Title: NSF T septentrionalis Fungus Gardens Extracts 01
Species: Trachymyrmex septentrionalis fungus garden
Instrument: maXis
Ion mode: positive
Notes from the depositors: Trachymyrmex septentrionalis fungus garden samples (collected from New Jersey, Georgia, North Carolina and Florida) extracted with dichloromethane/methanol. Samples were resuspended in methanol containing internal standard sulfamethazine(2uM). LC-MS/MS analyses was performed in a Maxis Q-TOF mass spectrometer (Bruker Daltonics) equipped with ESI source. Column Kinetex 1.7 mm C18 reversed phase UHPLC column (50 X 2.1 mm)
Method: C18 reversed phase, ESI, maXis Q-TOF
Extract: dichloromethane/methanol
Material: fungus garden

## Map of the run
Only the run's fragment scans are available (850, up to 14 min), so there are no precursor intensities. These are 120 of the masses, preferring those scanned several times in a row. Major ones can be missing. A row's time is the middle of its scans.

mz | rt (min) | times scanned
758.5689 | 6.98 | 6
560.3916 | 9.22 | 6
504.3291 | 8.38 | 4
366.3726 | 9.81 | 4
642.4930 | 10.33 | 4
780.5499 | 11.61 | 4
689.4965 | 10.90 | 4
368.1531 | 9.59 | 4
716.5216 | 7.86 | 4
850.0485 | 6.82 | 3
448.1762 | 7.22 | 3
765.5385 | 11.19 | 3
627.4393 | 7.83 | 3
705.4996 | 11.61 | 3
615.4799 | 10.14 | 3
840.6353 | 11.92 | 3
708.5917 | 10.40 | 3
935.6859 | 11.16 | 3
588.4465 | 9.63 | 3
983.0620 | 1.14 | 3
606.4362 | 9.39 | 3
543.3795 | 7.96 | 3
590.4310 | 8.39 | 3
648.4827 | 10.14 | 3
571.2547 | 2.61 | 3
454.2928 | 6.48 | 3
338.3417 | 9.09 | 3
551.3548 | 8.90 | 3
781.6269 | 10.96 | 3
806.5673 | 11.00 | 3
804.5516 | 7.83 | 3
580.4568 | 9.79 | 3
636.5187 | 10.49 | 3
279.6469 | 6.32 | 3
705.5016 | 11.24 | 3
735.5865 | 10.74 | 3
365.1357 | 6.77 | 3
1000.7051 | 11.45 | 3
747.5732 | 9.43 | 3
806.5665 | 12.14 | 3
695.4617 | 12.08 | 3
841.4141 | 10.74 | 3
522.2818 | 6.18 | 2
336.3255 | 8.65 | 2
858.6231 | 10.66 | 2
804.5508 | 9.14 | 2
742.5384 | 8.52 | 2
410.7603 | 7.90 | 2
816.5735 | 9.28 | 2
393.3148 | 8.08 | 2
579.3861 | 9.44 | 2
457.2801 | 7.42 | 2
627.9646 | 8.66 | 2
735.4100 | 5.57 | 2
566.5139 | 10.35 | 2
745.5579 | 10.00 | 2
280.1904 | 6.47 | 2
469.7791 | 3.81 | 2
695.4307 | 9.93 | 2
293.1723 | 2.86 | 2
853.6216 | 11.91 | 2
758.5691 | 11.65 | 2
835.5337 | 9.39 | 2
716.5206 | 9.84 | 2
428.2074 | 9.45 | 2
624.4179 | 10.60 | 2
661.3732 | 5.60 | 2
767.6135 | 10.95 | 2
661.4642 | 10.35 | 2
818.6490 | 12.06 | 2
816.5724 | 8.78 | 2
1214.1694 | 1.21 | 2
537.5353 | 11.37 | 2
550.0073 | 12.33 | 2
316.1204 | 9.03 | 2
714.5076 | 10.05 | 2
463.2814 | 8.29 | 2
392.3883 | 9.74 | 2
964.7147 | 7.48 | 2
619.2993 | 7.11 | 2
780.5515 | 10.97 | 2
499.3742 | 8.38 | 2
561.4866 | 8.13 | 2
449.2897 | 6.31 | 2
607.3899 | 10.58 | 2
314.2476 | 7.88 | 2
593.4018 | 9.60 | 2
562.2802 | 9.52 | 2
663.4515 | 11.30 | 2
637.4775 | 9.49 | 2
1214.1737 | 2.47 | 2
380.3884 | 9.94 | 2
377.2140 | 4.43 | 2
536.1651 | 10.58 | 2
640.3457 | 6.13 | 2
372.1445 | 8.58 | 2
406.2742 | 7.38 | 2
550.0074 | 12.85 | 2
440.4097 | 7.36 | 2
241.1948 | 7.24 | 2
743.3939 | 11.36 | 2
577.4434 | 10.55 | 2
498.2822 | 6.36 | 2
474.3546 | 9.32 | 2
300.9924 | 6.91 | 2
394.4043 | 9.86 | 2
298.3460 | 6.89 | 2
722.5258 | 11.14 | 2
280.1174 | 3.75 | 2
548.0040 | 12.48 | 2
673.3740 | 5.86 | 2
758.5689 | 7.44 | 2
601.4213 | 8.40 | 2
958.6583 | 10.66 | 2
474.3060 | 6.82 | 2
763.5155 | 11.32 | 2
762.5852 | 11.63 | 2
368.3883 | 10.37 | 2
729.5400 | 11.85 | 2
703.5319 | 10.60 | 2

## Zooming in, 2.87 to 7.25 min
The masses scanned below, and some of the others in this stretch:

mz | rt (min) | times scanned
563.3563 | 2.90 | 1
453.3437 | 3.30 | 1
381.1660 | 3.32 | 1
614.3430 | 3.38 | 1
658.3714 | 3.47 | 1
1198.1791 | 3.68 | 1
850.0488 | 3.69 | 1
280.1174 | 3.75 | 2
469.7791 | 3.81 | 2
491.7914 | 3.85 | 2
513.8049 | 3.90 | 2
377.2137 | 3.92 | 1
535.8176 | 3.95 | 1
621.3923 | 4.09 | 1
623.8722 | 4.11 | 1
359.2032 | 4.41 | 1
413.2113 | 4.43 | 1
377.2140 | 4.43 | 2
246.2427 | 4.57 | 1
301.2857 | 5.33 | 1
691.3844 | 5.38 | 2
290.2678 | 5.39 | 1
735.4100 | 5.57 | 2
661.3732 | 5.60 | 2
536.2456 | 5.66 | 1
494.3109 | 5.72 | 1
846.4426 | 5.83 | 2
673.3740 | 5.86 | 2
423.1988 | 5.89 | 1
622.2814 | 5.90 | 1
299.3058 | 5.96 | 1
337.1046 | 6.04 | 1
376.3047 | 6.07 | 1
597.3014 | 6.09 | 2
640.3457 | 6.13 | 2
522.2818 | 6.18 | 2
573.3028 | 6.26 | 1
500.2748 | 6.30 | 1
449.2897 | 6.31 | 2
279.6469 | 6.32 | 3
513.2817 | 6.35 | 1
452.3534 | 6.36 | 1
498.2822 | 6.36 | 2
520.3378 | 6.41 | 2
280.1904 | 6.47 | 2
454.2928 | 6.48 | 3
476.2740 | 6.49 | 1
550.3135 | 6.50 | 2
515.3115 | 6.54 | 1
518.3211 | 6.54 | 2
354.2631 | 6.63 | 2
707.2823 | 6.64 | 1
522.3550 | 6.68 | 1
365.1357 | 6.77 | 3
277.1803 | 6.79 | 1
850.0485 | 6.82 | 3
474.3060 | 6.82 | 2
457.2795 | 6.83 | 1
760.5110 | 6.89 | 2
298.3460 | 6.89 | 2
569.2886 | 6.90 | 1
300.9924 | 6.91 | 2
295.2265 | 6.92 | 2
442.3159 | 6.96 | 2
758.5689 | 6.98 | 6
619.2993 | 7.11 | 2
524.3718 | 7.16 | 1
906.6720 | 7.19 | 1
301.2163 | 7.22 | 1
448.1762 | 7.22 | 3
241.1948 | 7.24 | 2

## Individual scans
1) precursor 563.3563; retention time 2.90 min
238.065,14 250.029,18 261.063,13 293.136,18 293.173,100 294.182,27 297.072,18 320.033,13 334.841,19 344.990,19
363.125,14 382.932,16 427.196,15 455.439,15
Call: Tentative composition C30H52NaO8+. This scan alone may not settle the call.

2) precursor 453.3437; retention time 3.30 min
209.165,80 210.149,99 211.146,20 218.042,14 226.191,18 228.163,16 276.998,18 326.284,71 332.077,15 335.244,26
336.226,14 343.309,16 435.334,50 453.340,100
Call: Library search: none. Formula candidates: C24H45N4O4+, score 0.73. Top candidate: [M+H]+ of C24H44N4O4. Assuming C24H45N4O4+: assigned product ions: 435.334 C24H43N4O3+, 343.309 C23H39N2+, 336.226 C18H30N3O3+, 335.244 C18H31N4O2+, 326.284 C23H36N+, 226.191 C12H24N3O+, 210.149 C12H20NO2+, 209.165 C12H21N2O+. Mass differences fit H2O to 435.334.

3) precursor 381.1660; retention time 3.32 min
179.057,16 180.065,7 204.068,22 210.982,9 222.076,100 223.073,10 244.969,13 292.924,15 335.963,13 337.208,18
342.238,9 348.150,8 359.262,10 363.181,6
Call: Tentative composition C18H25N2O7+. This scan alone may not settle the call.
Assigned peaks: m/z 179.057 C9H9NO3+• | m/z 180.065 C9H10NO3+ | m/z 204.068 C14H8N2+• | m/z 222.076 C11H12NO4+

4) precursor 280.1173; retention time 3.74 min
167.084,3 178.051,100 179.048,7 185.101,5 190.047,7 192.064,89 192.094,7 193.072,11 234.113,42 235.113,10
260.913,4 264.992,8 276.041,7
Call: C14H18NO5+; most likely C14H17NO5 as [M+H]+. No structure assigned. This scan alone may not settle the call.
Assigned peaks: m/z 178.051 C9H8NO3+ | m/z 193.072 C10H11NO3+• | m/z 234.113 C13H16NO3+ (CH2O2 lost)

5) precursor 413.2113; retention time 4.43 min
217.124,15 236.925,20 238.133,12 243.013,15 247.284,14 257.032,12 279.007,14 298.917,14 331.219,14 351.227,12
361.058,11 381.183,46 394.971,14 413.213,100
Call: The ion is C15H30N6NaO6+. Another ion of the same compound would help confirm this.

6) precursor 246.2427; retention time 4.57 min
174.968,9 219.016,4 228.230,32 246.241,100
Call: Tentative composition C14H32NO2+.

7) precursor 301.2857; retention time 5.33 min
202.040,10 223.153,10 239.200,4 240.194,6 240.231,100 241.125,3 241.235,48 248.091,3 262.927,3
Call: Tentatively lauramidopropyl dimethylamine oxide, CCCCCCCCCCCC(=O)NCCC[N+](C)(C)[O-] or a related isomer (C17H36N2O2, [M+H]+). This scan alone may not settle the call.
Assigned peaks: m/z 240.231 C15H30NO+ (C2H7NO lost)

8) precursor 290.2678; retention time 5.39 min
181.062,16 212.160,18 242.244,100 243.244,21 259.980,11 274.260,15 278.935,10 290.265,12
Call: Tentative composition C16H36NO3+. This scan alone may not settle the call. Some main peaks are unassigned, so the spectrum may be mixed.

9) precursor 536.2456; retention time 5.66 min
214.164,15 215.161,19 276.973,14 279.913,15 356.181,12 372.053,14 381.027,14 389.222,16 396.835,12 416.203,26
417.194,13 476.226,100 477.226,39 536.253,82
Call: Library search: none. Formula: undetermined. Mass differences fit C2H4O2 to 476.226, C6H12O6 to 356.181.

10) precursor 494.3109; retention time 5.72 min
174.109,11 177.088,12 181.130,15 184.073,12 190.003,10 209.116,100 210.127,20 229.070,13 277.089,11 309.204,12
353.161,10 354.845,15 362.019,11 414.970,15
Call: Tentative composition C27H44NO7+.
Assigned peaks: m/z 209.116 C12H17O3+ | m/z 210.127 C15H16N+ | m/z 229.070 C10H13O6+ | m/z 309.204 C18H29O4+ | m/z 353.161 C18H25O7+

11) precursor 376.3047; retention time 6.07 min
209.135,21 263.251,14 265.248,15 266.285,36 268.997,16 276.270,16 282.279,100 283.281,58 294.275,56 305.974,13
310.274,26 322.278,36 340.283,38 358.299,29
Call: Tentative composition C20H42NO5+.

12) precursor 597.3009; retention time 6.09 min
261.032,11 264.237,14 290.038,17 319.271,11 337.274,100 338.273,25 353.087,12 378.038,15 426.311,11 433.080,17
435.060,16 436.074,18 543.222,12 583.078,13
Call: Tentative composition C27H50O12P+. This scan alone may not settle the call.

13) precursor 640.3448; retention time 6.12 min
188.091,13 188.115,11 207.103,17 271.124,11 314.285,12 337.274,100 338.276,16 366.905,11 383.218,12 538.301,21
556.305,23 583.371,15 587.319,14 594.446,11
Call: Tentative composition C29H55NO12P+.
Structure candidates for C29H54NO12P [M+H]+, most likely first: 0.20 Hexosyl LPE 18:2, CCCCCC=CCC=CCCCCCCCC(=O)OC(CO)COP(=O)(O)OCCNC1OC(CO)C(O)C(O)C1O | 0.10 CCCCCC=CCC=CCCCCCCCC(=O)OCC(O)COP(=O)(O)OCCNCC1(O)OCC(O)C(O)C1O | 0.07 CCCCCC=CCC=CCCCCCCCC(=O)OC(CO)COP(=O)(O)OCCNCC1(O)OCC(O)C(O)C1O | 0.63 none of these
Assigned peaks: m/z 188.091 C8H14NO4+ | m/z 337.274 C21H37O3+ | m/z 383.218 C17H36O7P+ | m/z 538.301 C28H44NO9+ | m/z 556.305 C28H47NO8P+ | m/z 587.319 C26H52O12P+ (C3H3N lost)

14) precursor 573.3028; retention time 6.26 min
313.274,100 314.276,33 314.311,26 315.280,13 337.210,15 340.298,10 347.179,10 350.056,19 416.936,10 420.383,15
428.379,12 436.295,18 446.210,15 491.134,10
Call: Tentatively the lipid LPI 16:0 (C25H49O12P, [M+H]+).
Assigned peaks: m/z 313.274 C19H37O3+

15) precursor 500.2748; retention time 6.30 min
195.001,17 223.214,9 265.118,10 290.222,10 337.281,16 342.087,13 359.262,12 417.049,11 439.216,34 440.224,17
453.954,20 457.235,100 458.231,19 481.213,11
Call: Tentative composition C23H44NNaO7P+.

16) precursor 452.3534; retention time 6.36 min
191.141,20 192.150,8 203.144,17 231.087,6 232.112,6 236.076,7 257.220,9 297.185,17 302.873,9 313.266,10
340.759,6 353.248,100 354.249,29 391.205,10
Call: Tentative composition C30H46NO2+. This scan alone may not settle the call.
Assigned peaks: m/z 232.112 C17H14N+ | m/z 297.185 C20H25O2+ | m/z 353.248 C24H33O2+ (C6H13N lost)

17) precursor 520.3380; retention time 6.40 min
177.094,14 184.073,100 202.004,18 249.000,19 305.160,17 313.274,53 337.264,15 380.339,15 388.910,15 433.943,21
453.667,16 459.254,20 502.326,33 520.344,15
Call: Tentatively the lipid LPC 18:2 (C26H50NO7P, [M+H]+).

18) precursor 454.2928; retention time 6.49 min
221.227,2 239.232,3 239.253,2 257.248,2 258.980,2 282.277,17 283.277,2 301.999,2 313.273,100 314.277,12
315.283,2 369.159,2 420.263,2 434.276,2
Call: Lipid: LPE 16:0 (C21H44NO7P, [M+H]+). Branching and the place of the chain on the backbone are not determined.
Assigned peaks: m/z 313.273 C19H37O3+

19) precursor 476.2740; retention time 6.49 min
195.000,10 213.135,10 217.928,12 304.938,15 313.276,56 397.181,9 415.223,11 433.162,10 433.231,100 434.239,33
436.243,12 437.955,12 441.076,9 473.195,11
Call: Elutes with scan 18, and together they fit one molecule, C21H44NO7P, as [M+H]+ there and [M+Na]+ here. Tentatively the lipid LPE 16:0 (C21H44NO7P, [M+Na]+).
Assigned peaks: m/z 415.223 C19H37NaO6P+ (C2H7NO lost) | m/z 433.231 C19H39NaO7P+ (C2H5N lost)

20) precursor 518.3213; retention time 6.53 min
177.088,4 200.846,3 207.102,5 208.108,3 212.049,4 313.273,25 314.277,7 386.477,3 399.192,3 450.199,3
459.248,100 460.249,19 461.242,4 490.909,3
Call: Probably LPC 16:0, C24H50NO7P, as [M+Na]+.
Assigned peaks: m/z 207.102 C12H15O3+ | m/z 313.273 C19H37O3+ | m/z 459.248 C21H41NaO7P+ (C3H9N lost)

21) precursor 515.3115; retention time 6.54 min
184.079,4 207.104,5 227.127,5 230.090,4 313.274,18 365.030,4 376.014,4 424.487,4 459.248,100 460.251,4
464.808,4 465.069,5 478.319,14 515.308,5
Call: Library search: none. Formula candidates: C29H43N2O6+, score 0.19. Mass differences fit C4H8 to 459.248.

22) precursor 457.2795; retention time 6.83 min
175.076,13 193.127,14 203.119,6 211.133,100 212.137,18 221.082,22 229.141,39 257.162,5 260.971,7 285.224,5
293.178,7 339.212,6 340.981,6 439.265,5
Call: The ion is C24H41O8+. This scan alone may not settle the call.
Assigned peaks: m/z 175.076 C11H11O2+ | m/z 211.133 C12H19O3+ | m/z 221.082 C12H13O4+

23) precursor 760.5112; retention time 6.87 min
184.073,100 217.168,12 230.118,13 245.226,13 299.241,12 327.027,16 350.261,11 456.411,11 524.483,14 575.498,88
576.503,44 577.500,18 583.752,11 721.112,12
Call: Probably PS 34:2, C40H74NO10P, as [M+H]+.
Assigned peaks: m/z 184.073 C5H15NO4P+ | m/z 230.118 C14H16NO2+ | m/z 245.226 C18H29+ | m/z 524.483 C36H62NO+

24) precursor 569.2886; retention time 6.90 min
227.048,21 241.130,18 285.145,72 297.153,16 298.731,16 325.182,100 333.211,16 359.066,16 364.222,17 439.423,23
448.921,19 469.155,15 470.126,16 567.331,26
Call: The ion at 285.145 would be the monomer if this is a proton-bound dimer. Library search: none. Formula candidates: C28H45N2O8S+, score 0.12.

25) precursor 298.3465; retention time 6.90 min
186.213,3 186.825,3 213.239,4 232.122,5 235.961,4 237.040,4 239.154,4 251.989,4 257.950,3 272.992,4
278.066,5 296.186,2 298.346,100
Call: Tentative composition C20H44N+.

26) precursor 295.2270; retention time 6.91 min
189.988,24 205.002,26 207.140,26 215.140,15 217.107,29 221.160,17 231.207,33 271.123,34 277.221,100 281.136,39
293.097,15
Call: Tentative composition C18H31O3+. This scan alone may not settle the call. Some main peaks are unassigned, so the spectrum may be mixed.

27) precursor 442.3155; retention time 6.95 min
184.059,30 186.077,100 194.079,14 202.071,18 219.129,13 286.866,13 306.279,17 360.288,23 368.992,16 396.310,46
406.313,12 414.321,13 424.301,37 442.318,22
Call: Tentative composition C24H44NO6+.

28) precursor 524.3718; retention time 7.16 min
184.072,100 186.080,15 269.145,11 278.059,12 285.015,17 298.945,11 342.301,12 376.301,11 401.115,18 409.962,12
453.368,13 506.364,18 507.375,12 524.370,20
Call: The ion is C26H55NO7P+.

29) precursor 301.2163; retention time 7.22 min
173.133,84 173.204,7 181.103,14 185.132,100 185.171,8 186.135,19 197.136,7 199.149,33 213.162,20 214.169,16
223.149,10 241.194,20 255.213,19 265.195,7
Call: The ion is C20H29O2+. This scan alone may not settle the call.
Structure candidates for C20H28O2 [M+H]+, most likely first: 0.09 dehydroabietic acid, CC(C)c1ccc2c(c1)CCC1C(C)(C(=O)O)CCCC21C | 0.05 CC(C)c1ccc2c(c1)CCC1C(C)(OC=O)CCCC21C | 0.03 C=C1CC2C1CC=C1C2CCC2C(C)(C(=O)O)CCCC12C | 0.83 none of these
Assigned peaks: m/z 173.133 C13H17+ | m/z 185.132 C14H17+ | m/z 223.149 C17H19+ | m/z 241.194 C18H25+ (C2H4O2 lost) | m/z 265.195 C20H25+ (2 H2O lost)

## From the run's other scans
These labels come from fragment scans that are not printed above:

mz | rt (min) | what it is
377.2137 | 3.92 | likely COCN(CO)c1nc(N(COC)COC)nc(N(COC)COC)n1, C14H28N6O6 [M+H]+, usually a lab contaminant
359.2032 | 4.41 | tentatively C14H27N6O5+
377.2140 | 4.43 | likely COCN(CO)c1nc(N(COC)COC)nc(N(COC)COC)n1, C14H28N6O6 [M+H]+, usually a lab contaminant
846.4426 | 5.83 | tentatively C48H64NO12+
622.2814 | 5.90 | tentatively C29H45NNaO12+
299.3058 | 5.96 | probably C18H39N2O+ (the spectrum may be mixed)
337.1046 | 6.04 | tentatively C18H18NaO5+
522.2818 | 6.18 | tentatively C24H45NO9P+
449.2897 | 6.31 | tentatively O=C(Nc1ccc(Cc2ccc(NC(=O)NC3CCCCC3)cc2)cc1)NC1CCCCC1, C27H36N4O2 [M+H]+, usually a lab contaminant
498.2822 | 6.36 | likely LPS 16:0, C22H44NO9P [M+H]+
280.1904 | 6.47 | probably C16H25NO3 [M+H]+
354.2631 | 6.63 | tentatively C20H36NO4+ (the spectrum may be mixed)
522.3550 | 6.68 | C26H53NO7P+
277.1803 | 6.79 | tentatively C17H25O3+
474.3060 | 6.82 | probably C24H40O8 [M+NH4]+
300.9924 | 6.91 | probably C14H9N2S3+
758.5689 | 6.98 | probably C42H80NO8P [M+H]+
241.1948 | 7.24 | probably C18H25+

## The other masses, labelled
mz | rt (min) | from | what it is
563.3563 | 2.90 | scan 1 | tentatively C30H52NaO8+
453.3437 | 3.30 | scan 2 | unknown
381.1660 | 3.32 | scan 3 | tentatively C18H25N2O7+
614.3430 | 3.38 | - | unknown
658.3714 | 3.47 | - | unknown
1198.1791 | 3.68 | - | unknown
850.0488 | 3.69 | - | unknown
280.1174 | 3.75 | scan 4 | probably C14H17NO5 [M+H]+
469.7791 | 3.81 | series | likely a PEG-type polymer or detergent, in a series 44.026 Da apart in neutral mass
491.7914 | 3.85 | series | likely a PEG-type polymer or detergent, in a series 44.026 Da apart in neutral mass
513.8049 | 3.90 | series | likely a PEG-type polymer or detergent, in a series 44.026 Da apart in neutral mass
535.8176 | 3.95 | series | likely a PEG-type polymer or detergent, in a series 44.026 Da apart in neutral mass
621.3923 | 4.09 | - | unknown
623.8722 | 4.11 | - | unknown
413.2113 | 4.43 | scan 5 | probably C15H30N6NaO6+
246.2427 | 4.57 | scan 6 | tentatively C14H32NO2+
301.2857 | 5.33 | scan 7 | tentatively lauramidopropyl dimethylamine oxide or an isomer, C17H36N2O2 [M+H]+, usually a lab contaminant
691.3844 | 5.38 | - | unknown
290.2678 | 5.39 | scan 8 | tentatively C16H36NO3+ (the spectrum may be mixed)
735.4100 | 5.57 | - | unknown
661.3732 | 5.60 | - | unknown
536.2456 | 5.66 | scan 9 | unknown
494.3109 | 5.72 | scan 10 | tentatively C27H44NO7+
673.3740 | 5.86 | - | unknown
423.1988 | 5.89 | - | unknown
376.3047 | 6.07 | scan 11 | tentatively C20H42NO5+
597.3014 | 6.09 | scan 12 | tentatively C27H50O12P+
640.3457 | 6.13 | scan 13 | tentatively C29H55NO12P+
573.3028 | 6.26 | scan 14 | tentatively LPI 16:0, C25H49O12P [M+H]+
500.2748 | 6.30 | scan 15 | tentatively C23H44NNaO7P+
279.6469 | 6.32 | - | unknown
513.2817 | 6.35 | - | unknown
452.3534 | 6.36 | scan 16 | tentatively C30H46NO2+
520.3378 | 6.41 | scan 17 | tentatively LPC 18:2, C26H50NO7P [M+H]+
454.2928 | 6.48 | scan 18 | LPE 16:0, C21H44NO7P [M+H]+
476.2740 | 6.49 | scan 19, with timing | probably [M+Na]+ of the molecule that gives 454.2928 (LPE 16:0)
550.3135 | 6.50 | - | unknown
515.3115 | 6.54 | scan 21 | unknown
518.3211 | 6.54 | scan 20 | likely LPC 16:0, C24H50NO7P [M+Na]+
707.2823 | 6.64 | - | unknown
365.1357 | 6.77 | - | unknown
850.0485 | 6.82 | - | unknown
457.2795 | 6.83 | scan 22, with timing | probably [M+H]+ of the molecule that gives 474.3060 (C24H40O8)
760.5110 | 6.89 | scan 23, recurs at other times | likely PS 34:2, C40H74NO10P [M+H]+ (perhaps background, or a peak's tail)
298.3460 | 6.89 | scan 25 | tentatively C20H44N+
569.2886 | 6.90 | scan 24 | unknown
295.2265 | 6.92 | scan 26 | tentatively C18H31O3+ (the spectrum may be mixed)
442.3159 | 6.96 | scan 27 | tentatively C24H44NO6+
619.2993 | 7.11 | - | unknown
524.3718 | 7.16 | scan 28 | probably C26H55NO7P+
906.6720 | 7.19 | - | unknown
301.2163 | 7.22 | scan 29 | probably C20H29O2+
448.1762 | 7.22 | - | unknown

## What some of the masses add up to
- At 6.48 min, 2 masses probably come from one molecule, LPE 16:0 (C21H44NO7P): 454.2928 [M+H]+ and 476.2740 [M+Na]+.
- At 6.82 min, 2 masses probably come from one molecule, C24H40O8: 474.3060 [M+NH4]+ and 457.2795 [M+H]+.